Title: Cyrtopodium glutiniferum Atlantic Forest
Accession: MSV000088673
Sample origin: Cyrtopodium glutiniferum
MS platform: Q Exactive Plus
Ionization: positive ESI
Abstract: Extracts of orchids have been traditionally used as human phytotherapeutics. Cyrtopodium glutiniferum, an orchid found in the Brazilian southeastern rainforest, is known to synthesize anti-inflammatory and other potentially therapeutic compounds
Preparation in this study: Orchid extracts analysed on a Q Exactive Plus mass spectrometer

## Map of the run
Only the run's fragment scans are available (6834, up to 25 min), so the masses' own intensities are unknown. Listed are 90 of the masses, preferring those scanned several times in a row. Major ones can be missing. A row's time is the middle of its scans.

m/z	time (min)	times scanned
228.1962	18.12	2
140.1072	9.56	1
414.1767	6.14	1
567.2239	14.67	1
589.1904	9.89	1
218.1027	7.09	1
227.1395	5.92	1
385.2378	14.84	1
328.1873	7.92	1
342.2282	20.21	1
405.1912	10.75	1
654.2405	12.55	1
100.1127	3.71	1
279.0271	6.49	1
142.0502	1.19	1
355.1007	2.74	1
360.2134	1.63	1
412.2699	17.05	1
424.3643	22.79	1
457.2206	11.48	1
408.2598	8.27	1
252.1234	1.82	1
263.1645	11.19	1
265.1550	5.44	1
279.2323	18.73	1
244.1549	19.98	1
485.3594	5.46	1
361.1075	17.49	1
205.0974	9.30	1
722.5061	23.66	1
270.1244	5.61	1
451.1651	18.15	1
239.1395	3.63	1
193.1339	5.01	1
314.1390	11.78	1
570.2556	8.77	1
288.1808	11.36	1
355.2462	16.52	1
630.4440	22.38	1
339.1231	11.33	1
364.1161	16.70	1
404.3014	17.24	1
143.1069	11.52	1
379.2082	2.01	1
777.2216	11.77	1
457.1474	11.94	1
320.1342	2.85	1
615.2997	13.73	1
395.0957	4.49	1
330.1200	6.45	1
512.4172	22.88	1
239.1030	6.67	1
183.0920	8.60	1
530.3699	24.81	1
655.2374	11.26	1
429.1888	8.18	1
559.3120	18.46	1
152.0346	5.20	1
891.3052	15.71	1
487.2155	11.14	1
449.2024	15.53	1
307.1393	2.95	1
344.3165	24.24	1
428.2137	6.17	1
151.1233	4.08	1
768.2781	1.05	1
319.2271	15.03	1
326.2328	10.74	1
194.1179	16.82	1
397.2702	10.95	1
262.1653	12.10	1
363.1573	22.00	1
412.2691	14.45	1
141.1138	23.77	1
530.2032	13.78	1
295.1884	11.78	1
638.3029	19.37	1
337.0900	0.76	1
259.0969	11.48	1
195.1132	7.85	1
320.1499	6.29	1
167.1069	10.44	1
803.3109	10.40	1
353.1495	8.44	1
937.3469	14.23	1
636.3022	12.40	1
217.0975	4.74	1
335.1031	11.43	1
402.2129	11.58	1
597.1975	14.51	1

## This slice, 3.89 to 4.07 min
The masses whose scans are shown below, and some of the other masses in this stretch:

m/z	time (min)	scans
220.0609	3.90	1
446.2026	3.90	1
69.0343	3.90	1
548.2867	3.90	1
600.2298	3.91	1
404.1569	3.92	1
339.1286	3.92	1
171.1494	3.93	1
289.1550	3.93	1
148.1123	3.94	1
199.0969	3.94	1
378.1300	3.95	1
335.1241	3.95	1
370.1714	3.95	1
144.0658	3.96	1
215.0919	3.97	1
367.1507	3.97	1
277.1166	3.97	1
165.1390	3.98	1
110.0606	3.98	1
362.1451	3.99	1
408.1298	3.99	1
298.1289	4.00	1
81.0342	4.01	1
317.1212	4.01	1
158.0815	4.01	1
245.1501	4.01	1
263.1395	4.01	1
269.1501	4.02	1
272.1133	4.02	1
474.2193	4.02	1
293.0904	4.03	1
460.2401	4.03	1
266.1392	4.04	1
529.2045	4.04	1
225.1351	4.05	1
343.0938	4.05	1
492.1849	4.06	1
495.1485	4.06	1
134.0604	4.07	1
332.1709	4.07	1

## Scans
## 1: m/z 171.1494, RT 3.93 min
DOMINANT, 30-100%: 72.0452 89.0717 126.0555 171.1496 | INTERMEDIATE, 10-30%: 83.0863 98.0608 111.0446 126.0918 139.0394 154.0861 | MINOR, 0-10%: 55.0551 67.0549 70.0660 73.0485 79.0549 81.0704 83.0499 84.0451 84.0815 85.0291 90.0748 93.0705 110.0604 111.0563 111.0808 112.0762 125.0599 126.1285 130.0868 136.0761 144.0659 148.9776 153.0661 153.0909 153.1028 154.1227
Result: Likely formula C9H18N2O ([M+H]+, ion C9H19N2O+).
Assigned peaks: 171.1496 C9H19N2O+ (precursor); 154.1227 C9H16NO+; 126.1285 C8H16N+; 126.0918 C7H12NO+; 112.0762 C6H10NO+; 111.0808 C7H11O+; 98.0608 C5H8NO+; 93.0705 C7H9+; 89.0717 C3H9N2O+; 84.0815 C5H10N+; 84.0451 C4H6NO+; 83.0863 C6H11+; 83.0499 C5H7O+; 79.0549 C6H7+; 72.0452 C3H6NO+; 70.0660 C4H8N+; 55.0551 C4H7+
Chance of each structure for C9H18N2O [M+H]+: 3-Cyclohexyl-1,1-dimethylurea, CN(C)C(=O)NC1CCCCC1: 0.19; other: 0.81

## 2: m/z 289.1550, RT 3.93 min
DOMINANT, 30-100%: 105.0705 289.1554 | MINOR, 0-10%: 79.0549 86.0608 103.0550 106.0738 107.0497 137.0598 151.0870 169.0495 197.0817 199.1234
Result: Ion formula C16H21N2O3+; adduct and structure open.
Assigned peaks: 289.1554 C16H21N2O3+ (precursor); 105.0705 C8H9+; 86.0608 C4H8NO+

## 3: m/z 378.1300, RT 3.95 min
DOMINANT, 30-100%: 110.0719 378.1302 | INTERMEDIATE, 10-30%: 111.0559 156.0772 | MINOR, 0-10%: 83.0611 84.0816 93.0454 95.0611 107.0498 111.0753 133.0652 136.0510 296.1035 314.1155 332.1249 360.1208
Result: Likely formula C17H19N3O7 ([M+H]+, ion C17H20N3O7+).
Assigned peaks: 378.1302 C17H20N3O7+ (precursor); 360.1208 C17H18N3O6+; 332.1249 C16H18N3O5+; 156.0772 C6H10N3O2+; 111.0559 C5H7N2O+; 110.0719 C5H8N3+; 107.0498 C7H7O+; 95.0611 C5H7N2+; 84.0816 C5H10N+; 83.0611 C4H7N2+
Chance of each structure for C17H19N3O7 [M+H]+: O=C(CC(O)(Cc1ccc(O)cc1)C(=O)O)NC(Cc1cnc[nH]1)C(=O)O (in silico): 0.06; O=C(O)CC(O)(Cc1ccc(O)cc1)C(=O)NC(Cc1cnc[nH]1)C(=O)O (in silico): 0.04; other: 0.90

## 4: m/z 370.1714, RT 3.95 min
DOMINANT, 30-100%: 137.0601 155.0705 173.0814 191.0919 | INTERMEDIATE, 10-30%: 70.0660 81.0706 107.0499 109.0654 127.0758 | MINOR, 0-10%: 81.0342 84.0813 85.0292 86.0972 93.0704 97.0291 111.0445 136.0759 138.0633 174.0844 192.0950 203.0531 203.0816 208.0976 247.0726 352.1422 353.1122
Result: Likely formula C14H24O10 ([M+NH4]+, ion C14H28NO10+).
Assigned peaks: 208.0976 C11H14NO3+; 191.0919 C8H15O5+; 173.0814 C8H13O4+; 155.0705 C8H11O3+; 137.0601 C8H9O2+; 127.0758 C7H11O2+; 111.0445 C6H7O2+; 109.0654 C7H9O+; 107.0499 C7H7O+; 93.0704 C7H9+; 85.0292 C4H5O2+; 81.0706 C6H9+

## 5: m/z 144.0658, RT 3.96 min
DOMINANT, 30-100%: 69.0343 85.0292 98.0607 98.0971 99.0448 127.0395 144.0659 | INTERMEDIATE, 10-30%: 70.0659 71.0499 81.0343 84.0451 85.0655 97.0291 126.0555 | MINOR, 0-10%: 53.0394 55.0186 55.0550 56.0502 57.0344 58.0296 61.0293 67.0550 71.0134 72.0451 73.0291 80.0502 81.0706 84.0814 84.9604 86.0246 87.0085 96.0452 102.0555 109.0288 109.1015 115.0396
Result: Ion formula C6H10NO3+; adduct and structure open.
Assigned peaks: 144.0659 C6H10NO3+ (precursor); 127.0395 C6H7O3+; 126.0555 C6H8NO2+; 115.0396 C5H7O3+; 109.0288 C6H5O2+; 102.0555 C4H8NO2+; 99.0448 C5H7O2+; 98.0607 C5H8NO+; 97.0291 C5H5O2+; 96.0452 C5H6NO+; 87.0085 C3H3O3+; 86.0246 C3H4NO2+; 85.0655 C5H9O+; 85.0292 C4H5O2+; 84.0451 C4H6NO+; 81.0343 C5H5O+; 80.0502 C5H6N+; 73.0291 C3H5O2+; 72.0451 C3H6NO+; 71.0499 C4H7O+; 71.0134 C3H3O2+; 70.0659 C4H8N+; 69.0343 C4H5O+; 67.0550 C5H7+; 61.0293 C2H5O2+; 58.0296 C2H4NO+; 57.0344 C3H5O+; 56.0502 C3H6N+; 55.0550 C4H7+; 55.0186 C3H3O+; 53.0394 C4H5+

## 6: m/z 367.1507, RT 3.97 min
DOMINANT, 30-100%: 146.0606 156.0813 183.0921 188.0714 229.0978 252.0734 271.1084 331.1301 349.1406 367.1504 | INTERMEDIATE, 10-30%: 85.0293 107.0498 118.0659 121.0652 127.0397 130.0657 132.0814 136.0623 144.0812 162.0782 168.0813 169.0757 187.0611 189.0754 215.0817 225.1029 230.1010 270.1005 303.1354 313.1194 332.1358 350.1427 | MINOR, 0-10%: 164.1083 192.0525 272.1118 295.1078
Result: Likely formula C17H22N2O7 ([M+H]+, ion C17H23N2O7+).
Assigned peaks: 367.1504 C17H23N2O7+ (precursor); 349.1406 C17H21N2O6+; 331.1301 C17H19N2O5+; 313.1194 C17H17N2O4+; 303.1354 C16H19N2O4+; 271.1084 C15H15N2O3+; 270.1005 C15H14N2O3+•; 229.0978 C13H13N2O2+; 225.1029 C14H13N2O+; 215.0817 C12H11N2O2+; 188.0714 C11H10NO2+; 187.0611 C8H11O5+; 183.0921 C12H11N2+; 168.0813 C12H10N+; 164.1083 C10H14NO+; 156.0813 C11H10N+; 146.0606 C9H8NO+; 144.0812 C10H10N+; 132.0814 C9H10N+; 130.0657 C9H8N+; 127.0397 C6H7O3+; 121.0652 C8H9O+; 118.0659 C8H8N+; 107.0498 C7H7O+; 85.0293 C4H5O2+
Chance of each structure for C17H22N2O7 [M+H]+: 1-beta-D-Glucopyranosyl-L-tryptophan, NC(Cc1cn(C2OC(CO)C(O)C(O)C2O)c2ccccc12)C(=O)O: 0.10; Tryptophan 2-C-mannoside, NC(Cc1c(C2OC(CO)C(O)C(O)C2O)[nH]c2ccccc12)C(=O)O: 0.05; other: 0.85

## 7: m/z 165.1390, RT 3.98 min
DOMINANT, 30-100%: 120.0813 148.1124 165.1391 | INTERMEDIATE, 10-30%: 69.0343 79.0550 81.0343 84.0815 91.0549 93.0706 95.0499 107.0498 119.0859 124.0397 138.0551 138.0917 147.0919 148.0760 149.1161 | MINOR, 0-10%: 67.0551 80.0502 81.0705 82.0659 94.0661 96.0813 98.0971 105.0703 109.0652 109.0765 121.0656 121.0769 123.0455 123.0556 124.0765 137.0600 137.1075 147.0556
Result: Likely formula C10H16N2 ([M+H]+, ion C10H17N2+).
Assigned peaks: 165.1391 C10H17N2+ (precursor); 148.1124 C10H14N+; 137.1075 C8H13N2+; 121.0769 C7H9N2+; 120.0813 C8H10N+; 119.0859 C9H11+; 109.0765 C6H9N2+; 105.0703 C8H9+; 98.0971 C6H12N+; 96.0813 C6H10N+; 94.0661 C6H8N+; 93.0706 C7H9+; 91.0549 C7H7+; 84.0815 C5H10N+; 82.0659 C5H8N+; 81.0705 C6H9+; 80.0502 C5H6N+; 79.0550 C6H7+; 67.0551 C5H7+

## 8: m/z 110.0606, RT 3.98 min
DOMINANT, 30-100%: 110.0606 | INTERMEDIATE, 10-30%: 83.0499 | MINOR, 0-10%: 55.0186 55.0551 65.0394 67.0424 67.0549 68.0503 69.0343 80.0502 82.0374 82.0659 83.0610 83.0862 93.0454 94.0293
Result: Ion formula C6H8NO+; adduct and structure open. May be an in-source fragment.
Assigned peaks: 110.0606 C6H8NO+ (precursor); 94.0293 C5H4NO+; 83.0499 C5H7O+; 82.0659 C5H8N+; 80.0502 C5H6N+; 69.0343 C4H5O+; 68.0503 C4H6N+; 67.0549 C5H7+; 65.0394 C5H5+; 55.0551 C4H7+; 55.0186 C3H3O+

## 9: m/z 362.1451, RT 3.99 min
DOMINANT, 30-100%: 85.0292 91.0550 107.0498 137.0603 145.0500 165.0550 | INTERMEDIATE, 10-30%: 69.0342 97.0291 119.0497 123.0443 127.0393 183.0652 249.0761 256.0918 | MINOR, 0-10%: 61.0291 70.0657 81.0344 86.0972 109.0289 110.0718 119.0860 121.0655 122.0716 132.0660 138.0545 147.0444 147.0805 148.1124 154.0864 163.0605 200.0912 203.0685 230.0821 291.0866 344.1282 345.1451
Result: Ion formula C15H24NO9+; adduct and structure open.
Assigned peaks: 249.0761 C13H13O5+; 230.0821 C13H12NO3+; 183.0652 C9H11O4+; 165.0550 C9H9O3+; 163.0605 C6H11O5+; 154.0864 C8H12NO2+; 147.0805 C10H11O+; 147.0444 C9H7O2+; 145.0500 C6H9O4+; 137.0603 C8H9O2+; 127.0393 C6H7O3+; 123.0443 C7H7O2+; 121.0655 C8H9O+; 119.0860 C9H11+; 119.0497 C8H7O+; 109.0289 C6H5O2+; 107.0498 C7H7O+; 97.0291 C5H5O2+; 91.0550 C7H7+; 85.0292 C4H5O2+; 81.0344 C5H5O+; 69.0342 C4H5O+; 61.0291 C2H5O2+

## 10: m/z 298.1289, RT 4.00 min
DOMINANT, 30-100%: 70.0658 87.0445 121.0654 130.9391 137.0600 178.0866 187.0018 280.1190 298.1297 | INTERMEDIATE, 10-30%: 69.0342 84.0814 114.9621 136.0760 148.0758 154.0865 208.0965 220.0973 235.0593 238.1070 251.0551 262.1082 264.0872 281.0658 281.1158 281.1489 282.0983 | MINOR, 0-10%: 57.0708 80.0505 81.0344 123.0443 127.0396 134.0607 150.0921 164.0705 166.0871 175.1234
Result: Ion formula C14H20NO6+; adduct and structure open.
Assigned peaks: 298.1297 C14H20NO6+ (precursor); 282.0983 C13H16NO6+; 280.1190 C14H18NO5+; 264.0872 C13H14NO5+; 262.1082 C14H16NO4+; 220.0973 C12H14NO3+; 178.0866 C10H12NO2+; 166.0871 C9H12NO2+; 164.0705 C9H10NO2+; 154.0865 C8H12NO2+; 150.0921 C9H12NO+; 148.0758 C9H10NO+; 137.0600 C8H9O2+; 136.0760 C8H10NO+; 134.0607 C8H8NO+; 127.0396 C6H7O3+; 123.0443 C7H7O2+; 121.0654 C8H9O+; 87.0445 C4H7O2+; 84.0814 C5H10N+; 81.0344 C5H5O+; 80.0505 C5H6N+; 70.0658 C4H8N+; 69.0342 C4H5O+; 57.0708 C4H9+
Chance of each structure for C14H19NO6 [M+H]+: COc1ccc(C=NC2C(O)OC(CO)C(O)C2O)cc1: 0.12; other: 0.88

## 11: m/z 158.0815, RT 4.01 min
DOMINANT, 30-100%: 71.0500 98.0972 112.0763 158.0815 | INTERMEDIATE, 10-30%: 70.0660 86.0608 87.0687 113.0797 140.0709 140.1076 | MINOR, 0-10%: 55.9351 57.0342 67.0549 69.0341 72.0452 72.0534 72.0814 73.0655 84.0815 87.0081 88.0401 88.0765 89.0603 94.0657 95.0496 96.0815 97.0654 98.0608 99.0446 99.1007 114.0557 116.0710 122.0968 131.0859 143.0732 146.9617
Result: Likely formula C7H11NO3 ([M+H]+, ion C7H12NO3+).
Assigned peaks: 158.0815 C7H12NO3+ (precursor); 140.0709 C7H10NO2+; 114.0557 C5H8NO2+; 112.0763 C6H10NO+; 98.0608 C5H8NO+; 96.0815 C6H10N+; 94.0657 C6H8N+; 88.0765 C4H10NO+; 88.0401 C3H6NO2+; 86.0608 C4H8NO+; 84.0815 C5H10N+; 72.0814 C4H10N+; 72.0452 C3H6NO+; 71.0500 C4H7O+; 70.0660 C4H8N+

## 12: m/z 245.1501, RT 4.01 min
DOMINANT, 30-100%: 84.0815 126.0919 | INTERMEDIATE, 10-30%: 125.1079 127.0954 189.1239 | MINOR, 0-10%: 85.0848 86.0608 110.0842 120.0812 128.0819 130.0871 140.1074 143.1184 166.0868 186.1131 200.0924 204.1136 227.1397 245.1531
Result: Likely formula C11H20N2O4 ([M+H]+, ion C11H21N2O4+).
Assigned peaks: 245.1531 C11H21N2O4+ (precursor); 227.1397 C11H19N2O3+; 189.1239 C8H17N2O3+; 186.1131 C9H16NO3+; 140.1074 C8H14NO+; 126.0919 C7H12NO+; 125.1079 C7H13N2+; 84.0815 C5H10N+
Chance of each structure for C11H20N2O4 [M+H]+: CCC(=O)NC(CCCCNC(C)=O)C(=O)O (in silico): 0.12; other: 0.88

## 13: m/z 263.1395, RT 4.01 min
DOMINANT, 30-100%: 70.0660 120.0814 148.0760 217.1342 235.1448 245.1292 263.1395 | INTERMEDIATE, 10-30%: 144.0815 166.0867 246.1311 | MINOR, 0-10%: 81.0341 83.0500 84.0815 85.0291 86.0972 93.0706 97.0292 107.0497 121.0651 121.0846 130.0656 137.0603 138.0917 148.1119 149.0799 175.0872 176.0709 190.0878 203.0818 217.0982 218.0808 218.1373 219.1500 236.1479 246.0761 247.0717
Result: Likely formula C14H18N2O3 ([M+H]+, ion C14H19N2O3+). Likely class: Carboxylic acids and derivatives.
Assigned peaks: 263.1395 C14H19N2O3+ (precursor); 245.1292 C14H17N2O2+; 235.1448 C13H19N2O2+; 217.1342 C13H17N2O+; 217.0982 C12H13N2O2+; 190.0878 C11H12NO2+; 166.0867 C9H12NO2+; 148.1119 C10H14N+; 148.0760 C9H10NO+; 144.0815 C10H10N+; 138.0917 C8H12NO+; 137.0603 C8H9O2+; 121.0651 C8H9O+; 120.0814 C8H10N+; 107.0497 C7H7O+; 93.0706 C7H9+; 86.0972 C5H12N+; 85.0291 C4H5O2+; 81.0341 C5H5O+; 70.0660 C4H8N+

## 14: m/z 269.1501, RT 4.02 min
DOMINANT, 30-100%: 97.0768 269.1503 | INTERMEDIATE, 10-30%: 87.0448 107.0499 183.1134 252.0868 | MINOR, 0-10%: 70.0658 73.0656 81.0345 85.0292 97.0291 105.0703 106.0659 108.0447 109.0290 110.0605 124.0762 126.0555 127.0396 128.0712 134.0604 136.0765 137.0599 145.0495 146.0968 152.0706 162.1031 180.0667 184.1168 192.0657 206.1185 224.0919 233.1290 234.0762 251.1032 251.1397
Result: Tentative composition C13H21N2O4+.
Assigned peaks: 269.1503 C13H21N2O4+ (precursor); 251.1397 C13H19N2O3+; 233.1290 C13H17N2O2+; 224.0919 C11H14NO4+; 206.1185 C12H16NO2+; 192.0657 C10H10NO3+; 183.1134 C9H15N2O2+; 180.0667 C9H10NO3+; 152.0706 C8H10NO2+; 146.0968 C10H12N+; 145.0495 C6H9O4+; 137.0599 C8H9O2+; 136.0765 C8H10NO+; 134.0604 C8H8NO+; 128.0712 C6H10NO2+; 127.0396 C6H7O3+; 126.0555 C6H8NO2+; 124.0762 C7H10NO+; 110.0605 C6H8NO+; 109.0290 C6H5O2+; 108.0447 C6H6NO+; 107.0499 C7H7O+; 106.0659 C7H8N+; 105.0703 C8H9+; 97.0768 C5H9N2+; 97.0291 C5H5O2+; 87.0448 C4H7O2+; 85.0292 C4H5O2+; 81.0345 C5H5O+; 73.0656 C4H9O+; 70.0658 C4H8N+

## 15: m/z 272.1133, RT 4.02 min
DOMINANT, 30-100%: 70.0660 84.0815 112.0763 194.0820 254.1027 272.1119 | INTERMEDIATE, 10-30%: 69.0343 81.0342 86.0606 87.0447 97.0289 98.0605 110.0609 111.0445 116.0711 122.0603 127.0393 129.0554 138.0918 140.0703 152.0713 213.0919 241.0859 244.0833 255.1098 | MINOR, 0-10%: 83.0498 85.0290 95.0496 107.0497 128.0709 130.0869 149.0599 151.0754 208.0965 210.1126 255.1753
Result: Precursor loses H2O to 254.1027, C2H4 to 244.0833, C6H10O5 to 110.0609, C8H13NO5 to 69.0343. Candidate ion formulas, none certain: C12H18NO6+ 0.95. Top candidate: [M+H]+ of C12H17NO6. If C12H18NO6+: peaks explained: 254.1027 C12H16NO5+, 244.0833 C10H14NO6+, 210.1126 C11H16NO3+, 194.0820 C10H12NO3+, 152.0713 C8H10NO2+, 151.0754 C9H11O2+, 149.0599 C9H9O2+, 138.0918 C8H12NO+, 130.0869 C6H12NO2+, 129.0554 C6H9O3+, 128.0709 C6H10NO2+, 127.0393 C6H7O3+, 122.0603 C7H8NO+, 116.0711 C5H10NO2+, 112.0763 C6H10NO+, 111.0445 C6H7O2+, 110.0609 C6H8NO+, 107.0497 C7H7O+, 98.0605 C5H8NO+, 97.0289 C5H5O2+, 95.0496 C6H7O+, 87.0447 C4H7O2+, 86.0606 C4H8NO+, 85.0290 C4H5O2+, 84.0815 C5H10N+, 83.0498 C5H7O+, 81.0342 C5H5O+, 70.0660 C4H8N+, 69.0343 C4H5O+.

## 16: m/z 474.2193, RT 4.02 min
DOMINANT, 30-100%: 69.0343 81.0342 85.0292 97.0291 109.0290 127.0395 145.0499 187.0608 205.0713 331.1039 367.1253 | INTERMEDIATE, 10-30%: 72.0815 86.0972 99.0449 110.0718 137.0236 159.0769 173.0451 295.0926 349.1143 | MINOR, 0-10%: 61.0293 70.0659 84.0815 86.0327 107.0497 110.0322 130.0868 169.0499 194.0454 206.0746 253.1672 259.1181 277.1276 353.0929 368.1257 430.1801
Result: Likely formula C18H32O13 ([M+NH4]+, ion C18H36NO13+).
Assigned peaks: 259.1181 C12H19O6+; 205.0713 C8H13O6+; 194.0454 C9H8NO4+; 187.0608 C8H11O5+; 173.0451 C7H9O5+; 169.0499 C8H9O4+; 145.0499 C6H9O4+; 137.0236 C7H5O3+; 127.0395 C6H7O3+; 109.0290 C6H5O2+; 107.0497 C7H7O+; 99.0449 C5H7O2+; 97.0291 C5H5O2+; 85.0292 C4H5O2+; 81.0342 C5H5O+; 69.0343 C4H5O+; 61.0293 C2H5O2+

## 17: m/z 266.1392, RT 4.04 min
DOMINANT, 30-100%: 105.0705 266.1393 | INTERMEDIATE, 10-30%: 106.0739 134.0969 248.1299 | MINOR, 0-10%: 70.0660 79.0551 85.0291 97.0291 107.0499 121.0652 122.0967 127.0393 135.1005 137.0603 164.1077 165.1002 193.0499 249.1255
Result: Ion formula C14H20NO4+; adduct and structure open.
Assigned peaks: 266.1393 C14H20NO4+ (precursor); 248.1299 C14H18NO3+; 134.0969 C9H12N+; 107.0499 C7H7O+; 105.0705 C8H9+; 70.0660 C4H8N+

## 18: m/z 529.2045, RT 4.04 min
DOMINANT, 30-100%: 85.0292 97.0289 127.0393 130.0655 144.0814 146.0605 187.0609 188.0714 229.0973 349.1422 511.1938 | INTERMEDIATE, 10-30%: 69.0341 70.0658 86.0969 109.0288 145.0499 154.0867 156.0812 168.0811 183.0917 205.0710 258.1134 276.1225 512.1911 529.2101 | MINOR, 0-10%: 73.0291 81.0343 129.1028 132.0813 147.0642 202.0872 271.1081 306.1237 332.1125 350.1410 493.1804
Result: Likely formula C23H32N2O12 ([M+H]+, ion C23H33N2O12+).
Assigned peaks: 529.2101 C23H33N2O12+ (precursor); 511.1938 C23H31N2O11+; 350.1410 C21H20NO4+; 349.1422 C17H21N2O6+; 271.1081 C15H15N2O3+; 258.1134 C15H16NO3+; 229.0973 C13H13N2O2+; 205.0710 C8H13O6+; 202.0872 C12H12NO2+; 188.0714 C11H10NO2+; 187.0609 C8H11O5+; 183.0917 C12H11N2+; 168.0811 C12H10N+; 156.0812 C11H10N+; 154.0867 C8H12NO2+; 146.0605 C9H8NO+; 145.0499 C6H9O4+; 144.0814 C10H10N+; 132.0813 C9H10N+; 130.0655 C9H8N+; 129.1028 C6H13N2O+; 127.0393 C6H7O3+; 109.0288 C6H5O2+; 97.0289 C5H5O2+; 86.0969 C5H12N+; 85.0292 C4H5O2+; 81.0343 C5H5O+; 73.0291 C3H5O2+; 70.0658 C4H8N+; 69.0341 C4H5O+

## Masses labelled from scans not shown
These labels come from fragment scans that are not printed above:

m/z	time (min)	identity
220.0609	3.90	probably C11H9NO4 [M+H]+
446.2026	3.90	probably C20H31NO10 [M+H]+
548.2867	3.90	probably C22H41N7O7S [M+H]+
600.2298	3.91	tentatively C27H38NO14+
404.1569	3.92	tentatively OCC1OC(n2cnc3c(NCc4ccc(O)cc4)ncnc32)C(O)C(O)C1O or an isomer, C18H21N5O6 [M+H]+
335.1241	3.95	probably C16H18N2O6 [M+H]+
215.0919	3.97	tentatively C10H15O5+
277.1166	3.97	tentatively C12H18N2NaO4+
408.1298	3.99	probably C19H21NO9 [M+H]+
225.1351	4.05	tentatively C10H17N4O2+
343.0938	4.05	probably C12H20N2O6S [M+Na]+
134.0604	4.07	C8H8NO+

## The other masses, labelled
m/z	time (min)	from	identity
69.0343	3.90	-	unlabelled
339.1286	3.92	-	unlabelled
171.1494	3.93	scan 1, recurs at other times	probably C9H18N2O [M+H]+ (perhaps background, or a peak's tail)
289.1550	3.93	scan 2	C16H21N2O3+
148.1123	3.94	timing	probably [M+H-NH3]+ of the molecule that gives 165.1390 (C10H16N2)
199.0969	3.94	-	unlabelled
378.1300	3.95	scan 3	probably C17H19N3O7 [M+H]+
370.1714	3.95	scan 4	probably C14H24O10 [M+NH4]+
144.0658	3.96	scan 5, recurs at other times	C6H10NO3+ (perhaps background, or a peak's tail)
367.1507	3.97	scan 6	probably C17H22N2O7 [M+H]+
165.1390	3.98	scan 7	probably C10H16N2 [M+H]+
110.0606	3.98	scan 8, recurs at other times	C6H8NO+ (perhaps background, or a peak's tail)
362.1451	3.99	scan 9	C15H24NO9+
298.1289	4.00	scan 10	C14H20NO6+
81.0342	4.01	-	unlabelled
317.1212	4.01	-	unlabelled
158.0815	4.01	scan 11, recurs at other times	probably C7H11NO3 [M+H]+ (perhaps background, or a peak's tail)
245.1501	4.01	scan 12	probably C11H20N2O4 [M+H]+
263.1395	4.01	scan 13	probably C14H18N2O3 [M+H]+
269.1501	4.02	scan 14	tentatively C13H21N2O4+
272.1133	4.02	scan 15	unlabelled
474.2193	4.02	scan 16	probably C18H32O13 [M+NH4]+
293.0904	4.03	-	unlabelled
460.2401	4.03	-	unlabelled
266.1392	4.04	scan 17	C14H20NO4+
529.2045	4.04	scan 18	probably C23H32N2O12 [M+H]+
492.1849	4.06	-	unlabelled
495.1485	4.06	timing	probably [M+K]+ of the molecule that gives 474.2193 (C18H32O13)
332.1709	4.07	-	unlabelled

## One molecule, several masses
- At 3.98 min, 2 masses probably come from one molecule, C10H16N2: 165.1390 [M+H]+ and 148.1123 [M+H-NH3]+.
- At 4.02 min, 2 masses probably come from one molecule, C18H32O13: 474.2193 [M+NH4]+ and 495.1485 [M+K]+.